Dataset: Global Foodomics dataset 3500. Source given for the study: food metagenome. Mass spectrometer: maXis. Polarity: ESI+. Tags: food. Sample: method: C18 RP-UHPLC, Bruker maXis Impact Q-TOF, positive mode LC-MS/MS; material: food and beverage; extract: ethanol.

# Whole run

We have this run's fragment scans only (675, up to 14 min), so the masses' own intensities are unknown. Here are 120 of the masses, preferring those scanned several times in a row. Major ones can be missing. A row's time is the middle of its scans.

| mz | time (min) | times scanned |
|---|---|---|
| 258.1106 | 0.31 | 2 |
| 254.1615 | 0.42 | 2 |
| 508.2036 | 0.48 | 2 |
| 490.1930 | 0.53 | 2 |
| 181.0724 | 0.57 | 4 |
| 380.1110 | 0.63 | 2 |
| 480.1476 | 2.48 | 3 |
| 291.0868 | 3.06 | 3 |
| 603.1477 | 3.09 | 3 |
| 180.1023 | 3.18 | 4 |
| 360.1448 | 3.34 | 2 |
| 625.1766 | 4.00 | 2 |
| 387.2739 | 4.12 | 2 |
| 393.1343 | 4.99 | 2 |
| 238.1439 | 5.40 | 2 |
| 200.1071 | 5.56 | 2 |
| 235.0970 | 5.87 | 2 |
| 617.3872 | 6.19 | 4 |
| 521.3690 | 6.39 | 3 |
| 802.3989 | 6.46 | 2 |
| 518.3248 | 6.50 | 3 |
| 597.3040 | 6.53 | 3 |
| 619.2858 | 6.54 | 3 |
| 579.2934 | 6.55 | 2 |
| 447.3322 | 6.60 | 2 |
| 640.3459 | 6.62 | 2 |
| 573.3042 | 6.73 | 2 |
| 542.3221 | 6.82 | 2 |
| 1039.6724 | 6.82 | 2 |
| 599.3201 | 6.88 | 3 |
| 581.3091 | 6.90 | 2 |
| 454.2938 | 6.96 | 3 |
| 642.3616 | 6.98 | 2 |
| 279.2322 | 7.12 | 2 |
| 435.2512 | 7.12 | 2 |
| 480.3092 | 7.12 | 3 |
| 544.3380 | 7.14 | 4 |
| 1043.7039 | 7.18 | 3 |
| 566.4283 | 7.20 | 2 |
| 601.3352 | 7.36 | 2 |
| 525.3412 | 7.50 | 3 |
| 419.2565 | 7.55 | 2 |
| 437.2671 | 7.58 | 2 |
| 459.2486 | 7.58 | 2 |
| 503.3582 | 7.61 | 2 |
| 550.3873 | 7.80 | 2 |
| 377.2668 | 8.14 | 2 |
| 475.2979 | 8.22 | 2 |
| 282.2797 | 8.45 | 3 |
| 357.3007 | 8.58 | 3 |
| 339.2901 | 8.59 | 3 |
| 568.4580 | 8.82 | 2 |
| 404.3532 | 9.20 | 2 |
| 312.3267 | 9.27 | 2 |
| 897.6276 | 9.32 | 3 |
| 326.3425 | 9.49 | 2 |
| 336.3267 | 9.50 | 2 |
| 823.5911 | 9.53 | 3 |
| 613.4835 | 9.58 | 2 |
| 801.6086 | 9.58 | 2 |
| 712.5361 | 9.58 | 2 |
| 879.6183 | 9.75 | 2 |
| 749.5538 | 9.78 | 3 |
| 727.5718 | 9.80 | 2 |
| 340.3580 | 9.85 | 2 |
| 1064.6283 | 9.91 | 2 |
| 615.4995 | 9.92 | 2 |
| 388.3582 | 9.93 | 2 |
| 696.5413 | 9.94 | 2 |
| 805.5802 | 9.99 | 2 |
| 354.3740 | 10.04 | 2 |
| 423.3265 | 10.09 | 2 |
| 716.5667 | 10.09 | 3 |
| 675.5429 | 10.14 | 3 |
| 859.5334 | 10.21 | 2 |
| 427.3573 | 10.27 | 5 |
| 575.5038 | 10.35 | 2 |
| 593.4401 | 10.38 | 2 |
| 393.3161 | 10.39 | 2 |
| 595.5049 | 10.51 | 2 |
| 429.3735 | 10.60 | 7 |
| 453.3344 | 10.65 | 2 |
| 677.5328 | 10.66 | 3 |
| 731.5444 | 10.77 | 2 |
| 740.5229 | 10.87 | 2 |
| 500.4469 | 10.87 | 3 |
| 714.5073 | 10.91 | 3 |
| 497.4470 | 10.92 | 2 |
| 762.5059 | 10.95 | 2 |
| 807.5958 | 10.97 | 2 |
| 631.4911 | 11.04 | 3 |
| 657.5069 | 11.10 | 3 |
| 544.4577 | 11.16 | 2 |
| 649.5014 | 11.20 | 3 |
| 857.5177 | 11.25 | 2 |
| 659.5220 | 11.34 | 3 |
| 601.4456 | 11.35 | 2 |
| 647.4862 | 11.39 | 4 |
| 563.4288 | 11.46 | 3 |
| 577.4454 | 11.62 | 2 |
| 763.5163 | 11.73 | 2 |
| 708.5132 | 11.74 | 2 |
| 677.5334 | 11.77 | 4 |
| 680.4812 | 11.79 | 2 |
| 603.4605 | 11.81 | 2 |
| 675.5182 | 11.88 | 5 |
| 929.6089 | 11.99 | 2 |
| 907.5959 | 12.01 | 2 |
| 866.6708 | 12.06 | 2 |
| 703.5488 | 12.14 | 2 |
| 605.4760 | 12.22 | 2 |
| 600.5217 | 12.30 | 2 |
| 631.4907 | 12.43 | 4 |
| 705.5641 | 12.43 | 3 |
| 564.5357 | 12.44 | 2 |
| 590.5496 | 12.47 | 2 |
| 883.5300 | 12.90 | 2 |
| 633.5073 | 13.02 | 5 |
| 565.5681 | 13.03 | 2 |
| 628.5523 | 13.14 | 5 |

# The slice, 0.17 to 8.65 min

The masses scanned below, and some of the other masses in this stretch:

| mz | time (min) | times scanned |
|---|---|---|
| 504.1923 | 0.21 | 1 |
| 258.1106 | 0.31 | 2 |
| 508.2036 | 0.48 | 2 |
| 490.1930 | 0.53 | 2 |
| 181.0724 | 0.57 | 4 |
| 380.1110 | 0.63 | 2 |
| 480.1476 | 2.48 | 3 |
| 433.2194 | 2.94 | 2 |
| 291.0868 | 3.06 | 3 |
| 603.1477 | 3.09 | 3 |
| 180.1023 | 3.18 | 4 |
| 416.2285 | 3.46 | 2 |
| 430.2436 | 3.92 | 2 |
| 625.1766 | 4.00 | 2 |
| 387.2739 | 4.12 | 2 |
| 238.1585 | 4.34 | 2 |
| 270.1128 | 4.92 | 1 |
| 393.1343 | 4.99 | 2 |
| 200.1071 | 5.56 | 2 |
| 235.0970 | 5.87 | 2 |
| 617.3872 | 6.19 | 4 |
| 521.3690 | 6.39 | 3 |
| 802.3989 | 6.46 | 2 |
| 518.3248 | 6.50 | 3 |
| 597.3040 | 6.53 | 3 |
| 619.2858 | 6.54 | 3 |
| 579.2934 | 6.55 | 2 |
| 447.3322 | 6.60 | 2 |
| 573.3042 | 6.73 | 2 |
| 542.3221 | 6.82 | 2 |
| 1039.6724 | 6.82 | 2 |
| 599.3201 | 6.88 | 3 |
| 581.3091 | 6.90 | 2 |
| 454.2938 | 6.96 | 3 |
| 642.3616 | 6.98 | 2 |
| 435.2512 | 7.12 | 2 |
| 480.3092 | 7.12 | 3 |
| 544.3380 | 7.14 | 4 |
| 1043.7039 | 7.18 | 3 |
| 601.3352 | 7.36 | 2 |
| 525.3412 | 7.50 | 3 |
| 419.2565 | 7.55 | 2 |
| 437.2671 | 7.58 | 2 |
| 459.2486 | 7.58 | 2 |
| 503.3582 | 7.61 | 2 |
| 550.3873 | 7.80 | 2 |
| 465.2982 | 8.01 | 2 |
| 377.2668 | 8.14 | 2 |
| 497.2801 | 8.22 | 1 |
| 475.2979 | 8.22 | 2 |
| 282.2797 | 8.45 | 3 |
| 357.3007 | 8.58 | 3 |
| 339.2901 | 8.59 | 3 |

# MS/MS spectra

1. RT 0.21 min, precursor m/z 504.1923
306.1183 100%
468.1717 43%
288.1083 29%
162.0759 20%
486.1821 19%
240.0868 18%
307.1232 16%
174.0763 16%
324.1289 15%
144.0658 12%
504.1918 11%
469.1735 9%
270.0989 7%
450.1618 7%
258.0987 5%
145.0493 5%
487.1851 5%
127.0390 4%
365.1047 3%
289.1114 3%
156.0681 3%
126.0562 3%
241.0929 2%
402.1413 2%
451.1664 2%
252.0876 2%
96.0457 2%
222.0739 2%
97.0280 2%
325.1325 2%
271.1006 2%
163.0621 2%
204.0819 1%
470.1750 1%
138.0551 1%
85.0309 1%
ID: Likely formula C18H33NO15 ([M+H]+, ion C18H34NO15+).

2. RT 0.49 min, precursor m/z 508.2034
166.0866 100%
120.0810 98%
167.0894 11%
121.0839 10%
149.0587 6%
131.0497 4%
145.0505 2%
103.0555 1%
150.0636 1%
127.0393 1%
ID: Best ion formula, uncertain: C21H34NO13+. This ion alone may not settle the call.
Fragment ions: 166.0866 C9H12NO2+; 120.0810 C8H10N+

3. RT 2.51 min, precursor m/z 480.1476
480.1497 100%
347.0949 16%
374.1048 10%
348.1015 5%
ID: Composition C20H27NNaO11+; not identified further.

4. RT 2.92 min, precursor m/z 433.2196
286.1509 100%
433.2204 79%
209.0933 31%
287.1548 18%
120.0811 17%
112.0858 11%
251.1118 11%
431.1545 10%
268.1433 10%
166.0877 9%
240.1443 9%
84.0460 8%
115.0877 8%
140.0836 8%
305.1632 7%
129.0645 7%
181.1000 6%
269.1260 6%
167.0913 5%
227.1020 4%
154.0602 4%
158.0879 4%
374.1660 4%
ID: Likely formula C20H28N6O5 ([M+H]+, ion C20H29N6O5+).

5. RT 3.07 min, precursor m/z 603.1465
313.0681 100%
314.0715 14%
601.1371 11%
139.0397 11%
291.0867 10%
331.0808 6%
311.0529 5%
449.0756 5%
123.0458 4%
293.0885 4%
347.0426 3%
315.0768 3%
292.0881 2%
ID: Composition C30H28NaO12+; not identified further.

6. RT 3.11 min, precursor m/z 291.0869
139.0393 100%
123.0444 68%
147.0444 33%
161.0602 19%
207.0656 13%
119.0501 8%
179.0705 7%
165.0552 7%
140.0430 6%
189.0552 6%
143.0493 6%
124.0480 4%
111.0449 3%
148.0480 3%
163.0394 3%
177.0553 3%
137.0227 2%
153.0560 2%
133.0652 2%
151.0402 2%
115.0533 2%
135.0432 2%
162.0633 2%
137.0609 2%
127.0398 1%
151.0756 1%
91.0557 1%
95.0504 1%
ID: Putatively epicatechin (C15H14O6, [M+H]+): Oc1cc(O)c2c(c1)OC(c1ccc(O)c(O)c1)C(O)C2 The spectrum does not separate it from 3`,4,4`,5,7-Pentahydroxyflavan (Oc1cc(O)c2c(c1)OC(c1ccc(O)c(O)c1)CC2O). (Flavonoids).
Fragment ions: 207.0656 C11H11O4+ (C4H4O2 lost); 189.0552 C11H9O3+; 179.0705 C10H11O3+; 177.0553 C10H9O3+; 165.0552 C9H9O3+; 163.0394 C9H7O3+; 161.0602 C10H9O2+; 153.0560 C8H9O3+; 151.0402 C8H7O3+; 147.0444 C9H7O2+; 143.0493 C10H7O+; 139.0393 C7H7O3+; 133.0652 C9H9O+; 127.0398 C6H7O3+; 123.0444 C7H7O2+; 119.0501 C8H7O+; 111.0449 C6H7O2+

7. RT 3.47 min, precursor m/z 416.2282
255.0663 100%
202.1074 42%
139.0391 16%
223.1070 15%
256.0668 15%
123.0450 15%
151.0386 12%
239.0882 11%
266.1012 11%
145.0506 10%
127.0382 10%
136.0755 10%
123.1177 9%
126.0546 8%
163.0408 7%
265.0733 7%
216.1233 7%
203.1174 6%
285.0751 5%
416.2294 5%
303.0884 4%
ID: Composition C20H34NO8+; not identified further. This scan alone may not settle the call. Some main peaks are unassigned, so the spectrum may be mixed.

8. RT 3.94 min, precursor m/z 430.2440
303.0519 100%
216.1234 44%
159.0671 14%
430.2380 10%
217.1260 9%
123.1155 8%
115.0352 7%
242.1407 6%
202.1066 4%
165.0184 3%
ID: Composition C21H36NO8+; not identified further. This scan alone may not settle the call. Some main peaks are unassigned, so the spectrum may be mixed.

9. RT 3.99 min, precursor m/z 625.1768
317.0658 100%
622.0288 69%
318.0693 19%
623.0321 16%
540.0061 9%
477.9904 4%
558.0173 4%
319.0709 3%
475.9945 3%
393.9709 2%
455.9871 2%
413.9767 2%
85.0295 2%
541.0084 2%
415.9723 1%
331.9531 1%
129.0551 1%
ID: Composition C28H33O16+; not identified further. This scan alone may not settle the call.

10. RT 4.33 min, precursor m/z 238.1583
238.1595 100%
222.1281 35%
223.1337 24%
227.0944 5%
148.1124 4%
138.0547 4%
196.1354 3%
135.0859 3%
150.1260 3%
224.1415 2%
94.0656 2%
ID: By mass alone: 148.1124 C10H14N+, 94.0656 C6H8N+.

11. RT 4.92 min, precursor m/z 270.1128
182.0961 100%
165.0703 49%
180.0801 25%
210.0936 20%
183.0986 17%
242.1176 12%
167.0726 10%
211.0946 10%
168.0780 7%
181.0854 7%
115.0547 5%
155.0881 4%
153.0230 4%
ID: Neutral losses: CO to 242.1176. By mass alone: 115.0547 C9H7+.

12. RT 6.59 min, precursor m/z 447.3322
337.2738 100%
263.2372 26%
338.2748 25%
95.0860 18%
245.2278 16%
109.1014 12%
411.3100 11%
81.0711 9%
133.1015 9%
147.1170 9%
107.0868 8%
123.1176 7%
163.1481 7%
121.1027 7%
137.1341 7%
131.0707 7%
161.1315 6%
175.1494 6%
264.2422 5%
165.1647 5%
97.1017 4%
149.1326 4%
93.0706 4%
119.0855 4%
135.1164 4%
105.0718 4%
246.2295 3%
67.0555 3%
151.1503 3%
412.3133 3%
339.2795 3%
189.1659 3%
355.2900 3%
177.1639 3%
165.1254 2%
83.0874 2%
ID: Likely formula C24H46O7 ([M+H]+, ion C24H47O7+).

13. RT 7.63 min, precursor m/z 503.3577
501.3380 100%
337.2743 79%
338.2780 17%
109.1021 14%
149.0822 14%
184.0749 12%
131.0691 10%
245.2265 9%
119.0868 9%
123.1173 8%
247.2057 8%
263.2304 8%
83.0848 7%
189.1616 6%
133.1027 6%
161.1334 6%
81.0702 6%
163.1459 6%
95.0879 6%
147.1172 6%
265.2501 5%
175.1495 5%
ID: By mass alone: 161.1334 C12H17+, 147.1172 C11H15+, 123.1173 C9H15+, 109.1021 C8H13+, 81.0702 C6H9+.

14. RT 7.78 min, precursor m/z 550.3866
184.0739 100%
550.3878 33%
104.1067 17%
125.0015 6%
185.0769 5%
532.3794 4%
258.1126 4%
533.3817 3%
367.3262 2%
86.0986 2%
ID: Level 3: LPC 20:1 | C28H56NO7P | [M+H]+.
Fragment ions: 550.3878 C28H57NO7P+ precursor; 532.3794 C28H55NO6P+ (H2O lost); 184.0739 C5H15NO4P+; 104.1067 C5H14NO+

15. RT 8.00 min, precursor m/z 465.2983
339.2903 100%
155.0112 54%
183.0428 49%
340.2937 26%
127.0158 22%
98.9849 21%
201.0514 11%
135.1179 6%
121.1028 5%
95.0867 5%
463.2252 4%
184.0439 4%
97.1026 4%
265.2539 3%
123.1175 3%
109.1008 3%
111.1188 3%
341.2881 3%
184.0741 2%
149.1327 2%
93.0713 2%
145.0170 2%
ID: Likely formula C23H45O7P ([M+H]+, ion C23H46O7P+). Class: Glycerophospholipids.
Possible structures for C23H45O7P [M+H]+ (probability): CCCCCCCCC=CCCCCCCCC(=O)OCC(O)COP(=O)(O)OCC (0.48); CCCCCCCCC=CCCCCCCCC(=O)OCC(O)COP(=O)(OC)OC (0.19); none of these (0.33)
Fragment ions: 339.2903 C21H39O3+; 183.0428 C5H12O5P+; 155.0112 C3H8O5P+; 135.1179 C10H15+; 127.0158 C2H8O4P+; 98.9849 H4O4P+; 95.0867 C7H11+

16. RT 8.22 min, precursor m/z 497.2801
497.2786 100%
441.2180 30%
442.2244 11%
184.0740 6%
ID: Tentatively bis(2,4-ditert-butylphenyl) hydrogen phosphate, CC(C)(C)c1ccc(OP(=O)(O)Oc2ccc(C(C)(C)C)cc2C(C)(C)C)c(C(C)(C)C)c1 (C28H43O4P, [M+Na]+). This ion alone may not settle the call.
Fragment ions: 497.2786 C28H43NaO4P+ precursor; 441.2180 C24H35NaO4P+ (C4H8 lost)

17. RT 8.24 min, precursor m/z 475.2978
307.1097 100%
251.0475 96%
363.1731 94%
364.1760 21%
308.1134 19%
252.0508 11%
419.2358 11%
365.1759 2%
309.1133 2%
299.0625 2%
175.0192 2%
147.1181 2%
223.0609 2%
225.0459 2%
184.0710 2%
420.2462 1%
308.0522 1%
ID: Appears at about the same time as scan 16, and together they fit one molecule, C28H43O4P, as [M+Na]+ there and [M+H]+ here. That would make the ion C28H44O4P+.
Fragment ions: 419.2358 C24H36O4P+ (C4H8 lost); 363.1731 C20H28O4P+; 307.1097 C16H20O4P+; 251.0475 C12H12O4P+

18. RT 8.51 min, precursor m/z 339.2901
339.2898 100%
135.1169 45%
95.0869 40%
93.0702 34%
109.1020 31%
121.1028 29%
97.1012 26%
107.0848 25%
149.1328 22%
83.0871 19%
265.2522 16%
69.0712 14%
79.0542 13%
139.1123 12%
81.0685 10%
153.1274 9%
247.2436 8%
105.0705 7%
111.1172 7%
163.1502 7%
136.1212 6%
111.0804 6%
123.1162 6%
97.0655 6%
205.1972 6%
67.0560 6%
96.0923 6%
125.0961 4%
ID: Composition C21H39O3+; not identified further.
Fragment ions: 339.2898 C21H39O3+ precursor; 247.2436 C18H31+ (C3H8O3 lost); 153.1274 C10H17O+; 149.1328 C11H17+; 139.1123 C9H15O+; 135.1169 C10H15+; 125.0961 C8H13O+; 111.1172 C8H15+; 111.0804 C7H11O+; 109.1020 C8H13+; 105.0705 C8H9+; 97.1012 C7H13+; 97.0655 C6H9O+; 95.0869 C7H11+; 93.0702 C7H9+; 79.0542 C6H7+; 69.0712 C5H9+

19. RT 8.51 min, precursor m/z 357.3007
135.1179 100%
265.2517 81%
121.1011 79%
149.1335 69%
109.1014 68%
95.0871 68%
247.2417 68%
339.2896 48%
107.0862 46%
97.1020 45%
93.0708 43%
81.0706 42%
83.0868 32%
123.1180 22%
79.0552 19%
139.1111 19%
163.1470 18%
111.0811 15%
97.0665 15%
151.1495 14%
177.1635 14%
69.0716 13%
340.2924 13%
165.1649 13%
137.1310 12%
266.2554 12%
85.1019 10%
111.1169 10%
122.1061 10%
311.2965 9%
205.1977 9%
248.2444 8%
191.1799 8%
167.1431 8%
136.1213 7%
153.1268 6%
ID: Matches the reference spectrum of MG 18:1: C21H40O4, ion [M+H]+.
Fragment ions: 339.2896 C21H39O3+ (H2O lost); 191.1799 C14H23+; 165.1649 C12H21+; 151.1495 C11H19+; 149.1335 C11H17+; 135.1179 C10H15+; 123.1180 C9H15+; 121.1011 C9H13+; 111.1169 C8H15+; 111.0811 C7H11O+; 109.1014 C8H13+; 107.0862 C8H11+; 97.1020 C7H13+; 93.0708 C7H9+; 85.1019 C6H13+; 83.0868 C6H11+; 81.0706 C6H9+

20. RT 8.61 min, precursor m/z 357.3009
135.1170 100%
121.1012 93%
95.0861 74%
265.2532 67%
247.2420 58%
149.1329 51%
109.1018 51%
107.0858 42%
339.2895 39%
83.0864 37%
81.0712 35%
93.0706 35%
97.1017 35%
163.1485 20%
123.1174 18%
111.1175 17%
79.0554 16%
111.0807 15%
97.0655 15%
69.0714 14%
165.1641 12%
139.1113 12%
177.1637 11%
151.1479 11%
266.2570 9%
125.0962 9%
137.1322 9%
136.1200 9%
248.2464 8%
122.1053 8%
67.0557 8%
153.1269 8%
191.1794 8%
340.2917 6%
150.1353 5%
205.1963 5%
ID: [M+H]+ of MG 18:1, C21H40O4; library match, given at the level the spectrum supports.
Fragment ions: 339.2895 C21H39O3+ (H2O lost); 265.2532 C18H33O+ (C3H8O3 lost); 191.1794 C14H23+; 177.1637 C13H21+; 165.1641 C12H21+; 163.1485 C12H19+; 151.1479 C11H19+; 149.1329 C11H17+; 137.1322 C10H17+; 135.1170 C10H15+; 125.0962 C8H13O+; 123.1174 C9H15+; 121.1012 C9H13+; 111.1175 C8H15+; 111.0807 C7H11O+; 109.1018 C8H13+; 107.0858 C8H11+; 97.1017 C7H13+; 97.0655 C6H9O+; 95.0861 C7H11+; 93.0706 C7H9+; 83.0864 C6H11+; 81.0712 C6H9+

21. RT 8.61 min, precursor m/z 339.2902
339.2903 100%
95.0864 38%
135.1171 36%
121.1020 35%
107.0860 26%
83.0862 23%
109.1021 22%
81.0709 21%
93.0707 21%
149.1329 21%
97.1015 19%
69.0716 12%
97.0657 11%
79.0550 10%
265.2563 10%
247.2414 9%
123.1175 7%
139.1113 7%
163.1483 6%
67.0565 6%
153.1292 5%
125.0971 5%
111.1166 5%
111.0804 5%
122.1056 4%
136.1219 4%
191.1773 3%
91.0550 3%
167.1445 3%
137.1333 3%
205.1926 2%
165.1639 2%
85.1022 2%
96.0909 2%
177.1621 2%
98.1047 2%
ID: Appears at about the same time as scan 19, and the two masses fit one molecule, C21H40O4, as [M+H]+ there and [M+H-H2O]+ here. So this ion is probably C21H39O3+.
Fragment ions: 339.2903 C21H39O3+ precursor; 167.1445 C11H19O+; 165.1639 C12H21+; 163.1483 C12H19+; 149.1329 C11H17+; 137.1333 C10H17+; 135.1171 C10H15+; 125.0971 C8H13O+; 123.1175 C9H15+; 121.1020 C9H13+; 111.1166 C8H15+; 111.0804 C7H11O+; 109.1021 C8H13+; 107.0860 C8H11+; 97.1015 C7H13+; 97.0657 C6H9O+; 95.0864 C7H11+; 93.0707 C7H9+; 91.0550 C7H7+; 85.1022 C6H13+; 83.0862 C6H11+; 81.0709 C6H9+; 79.0550 C6H7+

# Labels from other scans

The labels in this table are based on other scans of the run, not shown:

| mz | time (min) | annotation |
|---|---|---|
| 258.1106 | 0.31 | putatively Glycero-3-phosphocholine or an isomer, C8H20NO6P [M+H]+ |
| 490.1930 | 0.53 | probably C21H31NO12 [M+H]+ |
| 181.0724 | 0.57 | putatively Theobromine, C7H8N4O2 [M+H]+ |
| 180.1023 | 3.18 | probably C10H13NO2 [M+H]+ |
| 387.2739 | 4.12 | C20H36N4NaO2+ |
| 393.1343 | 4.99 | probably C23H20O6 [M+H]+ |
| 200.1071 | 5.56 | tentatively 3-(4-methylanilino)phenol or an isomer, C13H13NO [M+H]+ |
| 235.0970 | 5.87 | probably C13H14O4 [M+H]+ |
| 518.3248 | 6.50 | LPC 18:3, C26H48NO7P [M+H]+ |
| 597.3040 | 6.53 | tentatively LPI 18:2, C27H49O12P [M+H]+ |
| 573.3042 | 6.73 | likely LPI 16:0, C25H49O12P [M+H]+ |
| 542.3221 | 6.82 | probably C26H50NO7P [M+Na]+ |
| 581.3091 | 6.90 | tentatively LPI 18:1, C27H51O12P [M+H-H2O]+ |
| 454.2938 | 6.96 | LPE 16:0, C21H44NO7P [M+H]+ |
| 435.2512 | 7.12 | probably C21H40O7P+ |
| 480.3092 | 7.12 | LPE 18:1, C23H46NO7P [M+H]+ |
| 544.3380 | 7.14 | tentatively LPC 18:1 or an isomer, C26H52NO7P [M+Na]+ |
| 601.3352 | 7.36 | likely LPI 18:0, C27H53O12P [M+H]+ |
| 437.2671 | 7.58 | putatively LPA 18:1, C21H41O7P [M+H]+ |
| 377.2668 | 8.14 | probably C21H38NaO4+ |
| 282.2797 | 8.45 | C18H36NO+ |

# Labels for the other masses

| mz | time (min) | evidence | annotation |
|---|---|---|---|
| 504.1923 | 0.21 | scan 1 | probably C18H33NO15 [M+H]+ |
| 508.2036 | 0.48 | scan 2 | tentatively C21H34NO13+ |
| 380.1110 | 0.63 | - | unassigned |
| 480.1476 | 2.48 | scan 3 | probably C20H27NNaO11+ |
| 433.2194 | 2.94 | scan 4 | probably C20H28N6O5 [M+H]+ |
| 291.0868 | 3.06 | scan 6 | putatively epicatechin or an isomer, C15H14O6 [M+H]+ |
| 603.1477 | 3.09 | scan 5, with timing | probably [2M+Na]+ of the molecule that gives 291.0868 (putatively epicatechin or an isomer) |
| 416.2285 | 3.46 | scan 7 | probably C20H34NO8+ (the spectrum may be mixed) |
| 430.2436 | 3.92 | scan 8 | probably C21H36NO8+ (the spectrum may be mixed) |
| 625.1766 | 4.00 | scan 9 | probably C28H33O16+ |
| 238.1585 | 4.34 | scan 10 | unassigned |
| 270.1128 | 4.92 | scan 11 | unassigned |
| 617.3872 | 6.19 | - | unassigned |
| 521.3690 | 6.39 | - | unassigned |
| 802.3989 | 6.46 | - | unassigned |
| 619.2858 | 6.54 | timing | probably [M+Na]+ of the molecule that gives 597.3040 (tentatively LPI 18:2) |
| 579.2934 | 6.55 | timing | probably [M+H-H2O]+ of the molecule that gives 597.3040 (tentatively LPI 18:2) |
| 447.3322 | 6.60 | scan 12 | probably C24H46O7 [M+H]+ |
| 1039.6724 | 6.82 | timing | probably [2M+H]+ of the molecule that gives 542.3221 (C26H50NO7P) |
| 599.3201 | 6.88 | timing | probably [M+H]+ of the molecule that gives 581.3091 (tentatively LPI 18:1) |
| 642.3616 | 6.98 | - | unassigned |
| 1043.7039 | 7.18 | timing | probably [2M+H]+ of the molecule that gives 544.3380 (tentatively LPC 18:1 or an isomer) |
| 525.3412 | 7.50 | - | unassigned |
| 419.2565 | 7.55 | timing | probably [M+H-H2O]+ of the molecule that gives 437.2671 (putatively LPA 18:1) |
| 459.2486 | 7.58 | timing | probably [M+Na]+ of the molecule that gives 437.2671 (putatively LPA 18:1) |
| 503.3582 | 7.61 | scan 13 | unassigned |
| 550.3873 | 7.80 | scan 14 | LPC 20:1, C28H56NO7P [M+H]+ |
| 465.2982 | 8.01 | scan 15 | probably C23H45O7P [M+H]+ |
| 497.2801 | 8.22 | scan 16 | tentatively bis(2,4-ditert-butylphenyl) hydrogen phosphate, C28H43O4P [M+Na]+, usually a lab contaminant |
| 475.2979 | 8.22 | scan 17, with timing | probably [M+H]+ of the molecule that gives 497.2801 (C28H43O4P), usually a lab contaminant |
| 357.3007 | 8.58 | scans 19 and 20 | putatively MG 18:1, C21H40O4 [M+H]+ |
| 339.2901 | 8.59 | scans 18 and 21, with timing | probably [M+H-H2O]+ of the molecule that gives 357.3007 (putatively MG 18:1) |

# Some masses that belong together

- At 3.06 min, 2 masses probably come from one molecule, putatively epicatechin or an isomer (C15H14O6): 291.0868 [M+H]+ and 603.1477 [2M+Na]+.
- At 6.53 min, 3 masses probably come from one molecule, tentatively LPI 18:2 (C27H49O12P): 597.3040 [M+H]+, 619.2858 [M+Na]+ and 579.2934 [M+H-H2O]+.
- At 6.82 min, 2 masses probably come from one molecule, C26H50NO7P: 542.3221 [M+Na]+ and 1039.6724 [2M+H]+.
- At 6.90 min, 2 masses probably come from one molecule, tentatively LPI 18:1 (C27H51O12P): 581.3091 [M+H-H2O]+ and 599.3201 [M+H]+.
- At 7.14 min, 2 masses probably come from one molecule, tentatively LPC 18:1 or an isomer (C26H52NO7P): 544.3380 [M+Na]+ and 1043.7039 [2M+H]+.
- At 7.58 min, 3 masses probably come from one molecule, putatively LPA 18:1 (C21H41O7P): 437.2671 [M+H]+, 459.2486 [M+Na]+ and 419.2565 [M+H-H2O]+.
- At 8.22 min, 2 masses probably come from one molecule, tentatively bis(2,4-ditert-butylphenyl) hydrogen phosphate (C28H43O4P), usually a lab contaminant: 497.2801 [M+Na]+ and 475.2979 [M+H]+.
- At 8.58 min, 2 masses probably come from one molecule, putatively MG 18:1 (C21H40O4): 357.3007 [M+H]+ and 339.2901 [M+H-H2O]+.